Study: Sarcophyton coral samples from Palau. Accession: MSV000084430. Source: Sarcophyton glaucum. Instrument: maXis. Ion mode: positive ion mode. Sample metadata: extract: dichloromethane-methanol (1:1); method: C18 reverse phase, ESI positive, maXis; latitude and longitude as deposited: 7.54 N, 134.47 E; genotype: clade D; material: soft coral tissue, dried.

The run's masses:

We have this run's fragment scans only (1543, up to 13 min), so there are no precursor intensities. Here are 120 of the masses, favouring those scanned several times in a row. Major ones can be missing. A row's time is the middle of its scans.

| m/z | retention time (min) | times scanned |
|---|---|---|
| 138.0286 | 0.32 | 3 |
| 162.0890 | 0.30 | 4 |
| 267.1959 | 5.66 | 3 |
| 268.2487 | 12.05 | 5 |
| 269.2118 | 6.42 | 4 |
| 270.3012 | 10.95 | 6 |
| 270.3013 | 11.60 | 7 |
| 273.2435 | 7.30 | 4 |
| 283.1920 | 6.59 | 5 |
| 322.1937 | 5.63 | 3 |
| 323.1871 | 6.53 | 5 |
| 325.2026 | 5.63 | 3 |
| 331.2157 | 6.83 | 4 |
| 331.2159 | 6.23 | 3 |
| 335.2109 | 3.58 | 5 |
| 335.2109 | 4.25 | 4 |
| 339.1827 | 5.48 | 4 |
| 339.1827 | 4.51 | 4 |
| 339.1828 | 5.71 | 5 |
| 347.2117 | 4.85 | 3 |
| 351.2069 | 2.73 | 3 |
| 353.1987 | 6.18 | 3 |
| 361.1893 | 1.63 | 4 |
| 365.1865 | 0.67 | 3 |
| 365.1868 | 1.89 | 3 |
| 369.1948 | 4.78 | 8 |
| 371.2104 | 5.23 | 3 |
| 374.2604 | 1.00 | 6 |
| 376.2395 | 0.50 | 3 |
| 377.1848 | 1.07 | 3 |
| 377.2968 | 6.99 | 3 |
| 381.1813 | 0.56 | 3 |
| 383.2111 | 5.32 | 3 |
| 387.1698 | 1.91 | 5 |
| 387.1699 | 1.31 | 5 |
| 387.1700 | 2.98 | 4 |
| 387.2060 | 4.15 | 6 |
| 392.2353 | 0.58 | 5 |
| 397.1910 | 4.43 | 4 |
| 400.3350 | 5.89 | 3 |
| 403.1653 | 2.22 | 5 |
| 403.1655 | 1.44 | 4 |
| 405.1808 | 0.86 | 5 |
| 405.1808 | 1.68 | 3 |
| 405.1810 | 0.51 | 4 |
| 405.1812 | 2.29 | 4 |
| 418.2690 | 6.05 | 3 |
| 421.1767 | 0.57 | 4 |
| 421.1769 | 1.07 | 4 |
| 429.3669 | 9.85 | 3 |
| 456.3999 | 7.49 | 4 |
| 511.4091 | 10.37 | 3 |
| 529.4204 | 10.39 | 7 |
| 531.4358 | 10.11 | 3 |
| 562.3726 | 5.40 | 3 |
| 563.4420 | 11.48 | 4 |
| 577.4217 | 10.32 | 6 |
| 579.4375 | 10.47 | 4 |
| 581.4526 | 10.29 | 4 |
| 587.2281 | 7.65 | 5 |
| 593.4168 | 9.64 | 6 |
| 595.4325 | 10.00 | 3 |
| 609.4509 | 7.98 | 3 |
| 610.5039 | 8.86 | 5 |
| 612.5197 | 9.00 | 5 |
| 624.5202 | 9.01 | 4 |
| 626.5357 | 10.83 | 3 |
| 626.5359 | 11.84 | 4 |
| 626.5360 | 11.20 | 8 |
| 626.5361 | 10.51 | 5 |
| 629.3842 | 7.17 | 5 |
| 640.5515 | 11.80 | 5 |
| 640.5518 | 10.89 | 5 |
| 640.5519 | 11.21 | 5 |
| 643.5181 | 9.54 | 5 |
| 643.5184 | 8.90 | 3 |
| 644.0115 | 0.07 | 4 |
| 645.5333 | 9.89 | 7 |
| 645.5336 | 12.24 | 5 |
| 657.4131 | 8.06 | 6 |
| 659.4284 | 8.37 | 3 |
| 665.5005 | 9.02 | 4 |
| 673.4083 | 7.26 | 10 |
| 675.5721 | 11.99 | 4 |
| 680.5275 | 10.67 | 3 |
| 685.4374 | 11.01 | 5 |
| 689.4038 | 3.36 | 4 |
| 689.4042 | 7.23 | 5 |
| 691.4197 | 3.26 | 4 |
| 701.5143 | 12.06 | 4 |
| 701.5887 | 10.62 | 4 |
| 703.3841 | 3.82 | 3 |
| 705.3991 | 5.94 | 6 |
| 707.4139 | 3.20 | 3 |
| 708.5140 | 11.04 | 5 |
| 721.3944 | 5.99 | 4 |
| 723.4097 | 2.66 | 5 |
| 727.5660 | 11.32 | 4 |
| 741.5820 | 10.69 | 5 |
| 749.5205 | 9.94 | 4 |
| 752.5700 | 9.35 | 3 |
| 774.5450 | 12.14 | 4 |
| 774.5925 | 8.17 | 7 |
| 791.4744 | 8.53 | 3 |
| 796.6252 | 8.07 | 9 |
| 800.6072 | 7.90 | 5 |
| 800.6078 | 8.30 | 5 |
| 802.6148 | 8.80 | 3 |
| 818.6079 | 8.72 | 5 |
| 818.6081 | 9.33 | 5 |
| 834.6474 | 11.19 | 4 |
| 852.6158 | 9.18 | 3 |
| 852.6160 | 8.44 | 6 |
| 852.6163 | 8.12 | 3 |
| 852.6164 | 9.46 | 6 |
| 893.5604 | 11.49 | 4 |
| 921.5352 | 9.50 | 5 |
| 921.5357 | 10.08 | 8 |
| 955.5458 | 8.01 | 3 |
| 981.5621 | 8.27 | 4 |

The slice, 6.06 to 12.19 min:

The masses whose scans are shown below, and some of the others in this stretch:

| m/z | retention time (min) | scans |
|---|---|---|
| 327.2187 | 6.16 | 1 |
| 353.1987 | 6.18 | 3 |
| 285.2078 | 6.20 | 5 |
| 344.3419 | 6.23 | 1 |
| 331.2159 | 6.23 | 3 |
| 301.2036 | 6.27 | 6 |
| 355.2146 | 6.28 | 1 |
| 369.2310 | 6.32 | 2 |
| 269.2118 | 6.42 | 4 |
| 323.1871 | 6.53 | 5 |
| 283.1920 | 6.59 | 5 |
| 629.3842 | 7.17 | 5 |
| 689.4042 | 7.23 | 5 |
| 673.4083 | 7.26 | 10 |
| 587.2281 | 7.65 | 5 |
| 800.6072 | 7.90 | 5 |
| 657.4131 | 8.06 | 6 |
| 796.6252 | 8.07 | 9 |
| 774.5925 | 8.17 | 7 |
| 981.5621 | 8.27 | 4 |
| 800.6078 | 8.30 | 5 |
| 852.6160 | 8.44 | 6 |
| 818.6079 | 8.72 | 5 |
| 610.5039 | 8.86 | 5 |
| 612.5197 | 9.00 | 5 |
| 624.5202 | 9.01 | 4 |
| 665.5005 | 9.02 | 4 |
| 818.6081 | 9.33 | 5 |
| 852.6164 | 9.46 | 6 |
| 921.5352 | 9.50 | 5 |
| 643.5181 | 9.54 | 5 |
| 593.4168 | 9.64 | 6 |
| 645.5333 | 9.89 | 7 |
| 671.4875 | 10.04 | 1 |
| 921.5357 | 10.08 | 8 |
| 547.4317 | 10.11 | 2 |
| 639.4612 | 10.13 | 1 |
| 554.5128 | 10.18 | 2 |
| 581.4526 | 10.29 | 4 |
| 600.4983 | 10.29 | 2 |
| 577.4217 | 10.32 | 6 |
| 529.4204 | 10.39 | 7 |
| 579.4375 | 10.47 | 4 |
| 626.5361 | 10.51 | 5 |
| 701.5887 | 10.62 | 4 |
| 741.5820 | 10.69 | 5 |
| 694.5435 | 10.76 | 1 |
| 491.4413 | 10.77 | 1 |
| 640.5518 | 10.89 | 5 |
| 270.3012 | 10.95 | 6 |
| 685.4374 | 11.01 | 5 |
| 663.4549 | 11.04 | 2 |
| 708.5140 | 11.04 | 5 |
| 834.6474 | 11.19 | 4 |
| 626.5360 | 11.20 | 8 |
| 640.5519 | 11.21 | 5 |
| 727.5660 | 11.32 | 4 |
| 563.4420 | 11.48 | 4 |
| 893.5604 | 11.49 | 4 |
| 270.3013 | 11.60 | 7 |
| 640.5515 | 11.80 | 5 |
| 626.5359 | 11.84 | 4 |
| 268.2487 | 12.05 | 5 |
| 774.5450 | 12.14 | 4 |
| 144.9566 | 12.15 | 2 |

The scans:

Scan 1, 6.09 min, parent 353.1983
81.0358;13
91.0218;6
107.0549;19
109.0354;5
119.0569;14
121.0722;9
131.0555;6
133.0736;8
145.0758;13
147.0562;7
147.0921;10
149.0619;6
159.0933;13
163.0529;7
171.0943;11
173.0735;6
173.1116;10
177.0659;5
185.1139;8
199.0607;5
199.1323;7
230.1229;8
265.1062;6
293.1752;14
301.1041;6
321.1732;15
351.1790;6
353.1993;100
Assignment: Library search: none. Formula: undetermined.

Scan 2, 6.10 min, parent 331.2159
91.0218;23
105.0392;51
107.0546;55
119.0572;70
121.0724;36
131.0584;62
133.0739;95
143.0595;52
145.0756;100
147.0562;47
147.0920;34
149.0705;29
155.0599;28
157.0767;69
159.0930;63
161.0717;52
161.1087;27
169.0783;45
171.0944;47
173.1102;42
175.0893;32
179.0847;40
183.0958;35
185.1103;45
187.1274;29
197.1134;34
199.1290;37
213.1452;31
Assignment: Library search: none. Formula: undetermined.

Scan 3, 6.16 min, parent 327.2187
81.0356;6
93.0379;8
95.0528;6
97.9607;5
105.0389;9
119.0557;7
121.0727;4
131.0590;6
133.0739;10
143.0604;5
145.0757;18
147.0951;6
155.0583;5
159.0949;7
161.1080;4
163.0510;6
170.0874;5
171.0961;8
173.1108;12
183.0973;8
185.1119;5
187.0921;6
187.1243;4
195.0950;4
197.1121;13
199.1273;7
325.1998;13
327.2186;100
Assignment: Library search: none. Formula: undetermined.

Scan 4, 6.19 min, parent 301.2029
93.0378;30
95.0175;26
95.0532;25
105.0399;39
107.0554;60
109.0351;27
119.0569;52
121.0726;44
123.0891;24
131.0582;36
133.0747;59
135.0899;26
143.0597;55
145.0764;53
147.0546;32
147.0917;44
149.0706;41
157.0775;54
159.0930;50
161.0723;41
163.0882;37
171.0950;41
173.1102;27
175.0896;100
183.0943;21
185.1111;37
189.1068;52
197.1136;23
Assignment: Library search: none. Formula: undetermined.

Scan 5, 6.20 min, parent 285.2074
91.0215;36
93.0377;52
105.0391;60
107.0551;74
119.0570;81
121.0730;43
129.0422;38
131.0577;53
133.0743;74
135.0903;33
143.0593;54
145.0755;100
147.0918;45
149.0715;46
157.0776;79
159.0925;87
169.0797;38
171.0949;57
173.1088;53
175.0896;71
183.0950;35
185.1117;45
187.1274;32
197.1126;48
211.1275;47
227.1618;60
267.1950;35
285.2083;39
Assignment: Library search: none. Formula: undetermined.

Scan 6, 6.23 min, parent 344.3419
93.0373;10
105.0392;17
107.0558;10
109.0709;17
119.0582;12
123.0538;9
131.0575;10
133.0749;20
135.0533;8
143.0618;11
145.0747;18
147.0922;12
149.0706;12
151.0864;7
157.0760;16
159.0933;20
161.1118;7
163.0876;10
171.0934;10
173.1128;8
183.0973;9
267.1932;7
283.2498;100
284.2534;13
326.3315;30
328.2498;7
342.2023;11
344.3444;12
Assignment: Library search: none. Formula: undetermined. Neutral losses: H2O to 326.3315.

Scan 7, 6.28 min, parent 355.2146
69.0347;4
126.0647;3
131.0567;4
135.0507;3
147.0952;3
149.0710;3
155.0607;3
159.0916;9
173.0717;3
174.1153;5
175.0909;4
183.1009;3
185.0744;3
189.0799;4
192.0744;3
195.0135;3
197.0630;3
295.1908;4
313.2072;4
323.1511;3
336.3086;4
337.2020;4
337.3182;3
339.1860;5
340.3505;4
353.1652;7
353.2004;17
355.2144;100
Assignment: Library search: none. Formula: undetermined. Low-mass fragments fit 155.0607 C10H7N2+.

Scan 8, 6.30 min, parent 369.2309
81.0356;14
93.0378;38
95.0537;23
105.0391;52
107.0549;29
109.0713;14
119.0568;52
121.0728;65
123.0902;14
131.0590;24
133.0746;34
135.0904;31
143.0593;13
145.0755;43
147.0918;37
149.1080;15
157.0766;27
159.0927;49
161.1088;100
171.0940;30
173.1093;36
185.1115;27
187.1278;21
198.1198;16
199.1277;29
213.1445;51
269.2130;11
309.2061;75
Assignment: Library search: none. Formula: undetermined.

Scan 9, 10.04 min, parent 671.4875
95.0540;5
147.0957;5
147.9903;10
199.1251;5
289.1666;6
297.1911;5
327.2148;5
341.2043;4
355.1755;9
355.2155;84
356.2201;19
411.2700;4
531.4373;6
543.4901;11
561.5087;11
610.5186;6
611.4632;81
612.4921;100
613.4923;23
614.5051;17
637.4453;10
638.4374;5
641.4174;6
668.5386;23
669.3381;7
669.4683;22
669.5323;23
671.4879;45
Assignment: Ion formula C39H68NaO7+; adduct and structure open.

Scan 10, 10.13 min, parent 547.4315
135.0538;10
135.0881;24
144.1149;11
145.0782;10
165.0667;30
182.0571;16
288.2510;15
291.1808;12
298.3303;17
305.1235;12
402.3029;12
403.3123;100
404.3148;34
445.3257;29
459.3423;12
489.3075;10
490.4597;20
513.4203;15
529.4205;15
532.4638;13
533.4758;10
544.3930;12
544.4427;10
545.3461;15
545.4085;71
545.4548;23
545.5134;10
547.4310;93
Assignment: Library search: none. Formula: undetermined. Neutral losses: H2O to 529.4205.

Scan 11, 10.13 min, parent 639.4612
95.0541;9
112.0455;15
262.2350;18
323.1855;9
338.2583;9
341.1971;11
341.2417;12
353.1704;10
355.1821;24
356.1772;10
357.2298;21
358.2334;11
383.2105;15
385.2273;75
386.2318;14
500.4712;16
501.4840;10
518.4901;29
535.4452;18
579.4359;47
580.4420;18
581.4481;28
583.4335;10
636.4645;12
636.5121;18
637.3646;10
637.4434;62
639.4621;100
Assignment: Tentative composition C38H64NaO6+. This ion alone may not settle the call.

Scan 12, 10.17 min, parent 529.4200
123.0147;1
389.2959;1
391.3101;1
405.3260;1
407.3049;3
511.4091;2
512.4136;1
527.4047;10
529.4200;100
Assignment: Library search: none. Ranked ion formulas (unconfirmed): C33H57N2OS+, score 0.13. Neutral losses: H2O to 511.4091.

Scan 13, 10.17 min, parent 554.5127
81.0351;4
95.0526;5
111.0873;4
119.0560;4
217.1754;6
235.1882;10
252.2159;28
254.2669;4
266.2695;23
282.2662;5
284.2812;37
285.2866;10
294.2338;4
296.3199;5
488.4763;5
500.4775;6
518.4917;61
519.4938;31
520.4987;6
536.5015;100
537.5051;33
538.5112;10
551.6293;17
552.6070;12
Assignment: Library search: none. Formula: undetermined. Neutral losses: H2O to 536.5015, 2 H2O to 518.4917.

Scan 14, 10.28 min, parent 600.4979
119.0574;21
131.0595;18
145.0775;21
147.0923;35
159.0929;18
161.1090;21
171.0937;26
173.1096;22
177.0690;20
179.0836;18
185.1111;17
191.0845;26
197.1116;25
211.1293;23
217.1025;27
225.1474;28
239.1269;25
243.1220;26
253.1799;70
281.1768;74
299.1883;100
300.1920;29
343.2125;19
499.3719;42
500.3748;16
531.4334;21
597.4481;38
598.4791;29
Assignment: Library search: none. Formula: undetermined.

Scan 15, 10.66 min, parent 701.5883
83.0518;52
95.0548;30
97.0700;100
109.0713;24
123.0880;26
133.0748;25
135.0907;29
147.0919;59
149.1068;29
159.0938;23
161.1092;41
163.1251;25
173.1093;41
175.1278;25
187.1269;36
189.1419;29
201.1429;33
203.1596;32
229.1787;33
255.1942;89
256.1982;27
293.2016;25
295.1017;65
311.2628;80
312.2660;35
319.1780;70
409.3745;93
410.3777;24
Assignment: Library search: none. Formula: undetermined. Low-mass fragments fit 149.1068 C9H13N2+.

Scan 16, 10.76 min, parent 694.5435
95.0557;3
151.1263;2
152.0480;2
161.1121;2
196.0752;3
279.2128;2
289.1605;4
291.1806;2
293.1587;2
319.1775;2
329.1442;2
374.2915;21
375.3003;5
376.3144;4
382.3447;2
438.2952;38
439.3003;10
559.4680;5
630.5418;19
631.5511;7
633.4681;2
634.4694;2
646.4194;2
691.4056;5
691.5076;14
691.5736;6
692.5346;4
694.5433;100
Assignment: Reads as inorganic or metal-containing ion. This scan alone may not settle the call. Confidence 0.76.

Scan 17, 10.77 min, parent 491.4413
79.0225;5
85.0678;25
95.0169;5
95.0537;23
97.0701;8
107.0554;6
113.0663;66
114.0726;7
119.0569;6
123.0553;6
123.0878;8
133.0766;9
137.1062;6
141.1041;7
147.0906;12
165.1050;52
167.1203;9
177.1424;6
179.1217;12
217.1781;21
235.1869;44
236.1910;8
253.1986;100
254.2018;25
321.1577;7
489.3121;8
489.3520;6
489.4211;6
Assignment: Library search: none. Formula: undetermined. Low-mass fragments fit 123.0553 C6H7N2O+.

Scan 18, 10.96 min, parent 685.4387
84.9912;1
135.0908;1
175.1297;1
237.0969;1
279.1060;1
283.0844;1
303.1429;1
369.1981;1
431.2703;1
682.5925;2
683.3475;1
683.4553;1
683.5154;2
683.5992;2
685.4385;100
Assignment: Tentative composition C42H63NaO4P+. This ion alone may not settle the call.

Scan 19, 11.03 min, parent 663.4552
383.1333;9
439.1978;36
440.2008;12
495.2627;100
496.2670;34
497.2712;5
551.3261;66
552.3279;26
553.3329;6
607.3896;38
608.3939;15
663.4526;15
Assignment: Ion formula C42H64O4P+; adduct and structure open. This scan alone may not settle the call.

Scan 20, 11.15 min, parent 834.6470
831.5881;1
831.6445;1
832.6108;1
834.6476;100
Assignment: Tentative composition C47H89NNaO9+. This ion alone may not settle the call.

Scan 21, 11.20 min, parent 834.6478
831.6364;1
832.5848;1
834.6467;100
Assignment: Tentative composition C47H89NNaO9+. This ion alone may not settle the call.

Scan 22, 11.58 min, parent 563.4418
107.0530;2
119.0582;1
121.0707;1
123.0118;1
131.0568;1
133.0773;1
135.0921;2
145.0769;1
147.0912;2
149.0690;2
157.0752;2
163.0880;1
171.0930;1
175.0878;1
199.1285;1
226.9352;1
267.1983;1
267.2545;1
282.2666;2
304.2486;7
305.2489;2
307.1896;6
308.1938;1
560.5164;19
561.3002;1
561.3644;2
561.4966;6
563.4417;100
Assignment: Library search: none. Formula: undetermined. Low-mass fragments fit 135.0921 C8H11N2+.

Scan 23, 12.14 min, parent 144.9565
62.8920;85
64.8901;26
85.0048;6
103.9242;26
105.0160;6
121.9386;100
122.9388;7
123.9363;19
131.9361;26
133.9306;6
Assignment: Reads as inorganic or metal-containing ion. Confidence 0.80.

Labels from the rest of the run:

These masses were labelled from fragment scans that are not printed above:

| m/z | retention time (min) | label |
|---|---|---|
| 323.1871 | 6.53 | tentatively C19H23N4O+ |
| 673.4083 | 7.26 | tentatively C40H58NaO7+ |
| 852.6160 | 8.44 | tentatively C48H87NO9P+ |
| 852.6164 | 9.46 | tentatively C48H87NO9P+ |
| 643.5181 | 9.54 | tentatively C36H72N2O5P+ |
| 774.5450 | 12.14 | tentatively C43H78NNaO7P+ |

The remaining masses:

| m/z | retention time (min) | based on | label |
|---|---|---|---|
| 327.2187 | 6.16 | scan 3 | not assigned |
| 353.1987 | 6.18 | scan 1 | not assigned |
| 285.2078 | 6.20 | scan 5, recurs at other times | not assigned (perhaps background, or a peak's tail) |
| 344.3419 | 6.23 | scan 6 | not assigned |
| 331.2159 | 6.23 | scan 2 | not assigned |
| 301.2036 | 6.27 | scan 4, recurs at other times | not assigned (perhaps background, or a peak's tail) |
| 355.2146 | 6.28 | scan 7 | not assigned |
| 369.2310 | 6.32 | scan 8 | not assigned |
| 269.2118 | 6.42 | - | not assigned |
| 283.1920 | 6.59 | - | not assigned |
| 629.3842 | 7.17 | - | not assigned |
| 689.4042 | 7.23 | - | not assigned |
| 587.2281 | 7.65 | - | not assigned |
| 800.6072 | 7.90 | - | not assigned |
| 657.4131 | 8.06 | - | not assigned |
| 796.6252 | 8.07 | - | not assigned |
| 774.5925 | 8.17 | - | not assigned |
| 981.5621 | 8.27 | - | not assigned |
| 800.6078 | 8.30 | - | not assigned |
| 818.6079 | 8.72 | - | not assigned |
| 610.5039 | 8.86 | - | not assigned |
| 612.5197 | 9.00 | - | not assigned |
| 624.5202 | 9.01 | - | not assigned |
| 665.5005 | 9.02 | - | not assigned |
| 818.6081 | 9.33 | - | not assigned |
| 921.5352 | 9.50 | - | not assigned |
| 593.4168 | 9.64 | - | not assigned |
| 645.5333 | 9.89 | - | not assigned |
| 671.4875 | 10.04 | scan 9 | probably C39H68NaO7+ |
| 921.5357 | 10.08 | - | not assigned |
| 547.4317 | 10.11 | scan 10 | not assigned |
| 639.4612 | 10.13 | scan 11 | tentatively C38H64NaO6+ |
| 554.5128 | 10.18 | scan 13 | not assigned |
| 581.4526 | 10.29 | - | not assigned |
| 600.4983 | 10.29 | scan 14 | not assigned |
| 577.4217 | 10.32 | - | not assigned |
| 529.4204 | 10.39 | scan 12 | not assigned |
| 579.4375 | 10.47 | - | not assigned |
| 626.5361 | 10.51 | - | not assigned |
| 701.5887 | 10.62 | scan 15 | not assigned |
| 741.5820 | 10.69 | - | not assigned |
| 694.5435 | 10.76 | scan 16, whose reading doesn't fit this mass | not assigned |
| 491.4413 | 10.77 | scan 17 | not assigned |
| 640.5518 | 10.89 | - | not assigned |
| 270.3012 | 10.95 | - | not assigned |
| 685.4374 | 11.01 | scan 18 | tentatively C42H63NaO4P+ |
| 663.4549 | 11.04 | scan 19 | probably C42H64O4P+ |
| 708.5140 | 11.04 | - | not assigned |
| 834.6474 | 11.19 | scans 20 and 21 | tentatively C47H89NNaO9+ |
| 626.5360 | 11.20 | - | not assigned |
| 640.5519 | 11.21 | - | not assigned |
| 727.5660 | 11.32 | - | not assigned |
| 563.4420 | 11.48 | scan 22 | not assigned |
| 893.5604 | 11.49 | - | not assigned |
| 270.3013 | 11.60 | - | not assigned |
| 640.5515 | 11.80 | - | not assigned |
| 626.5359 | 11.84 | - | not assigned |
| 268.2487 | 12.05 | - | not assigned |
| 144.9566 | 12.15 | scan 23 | probably an inorganic or metal-containing ion |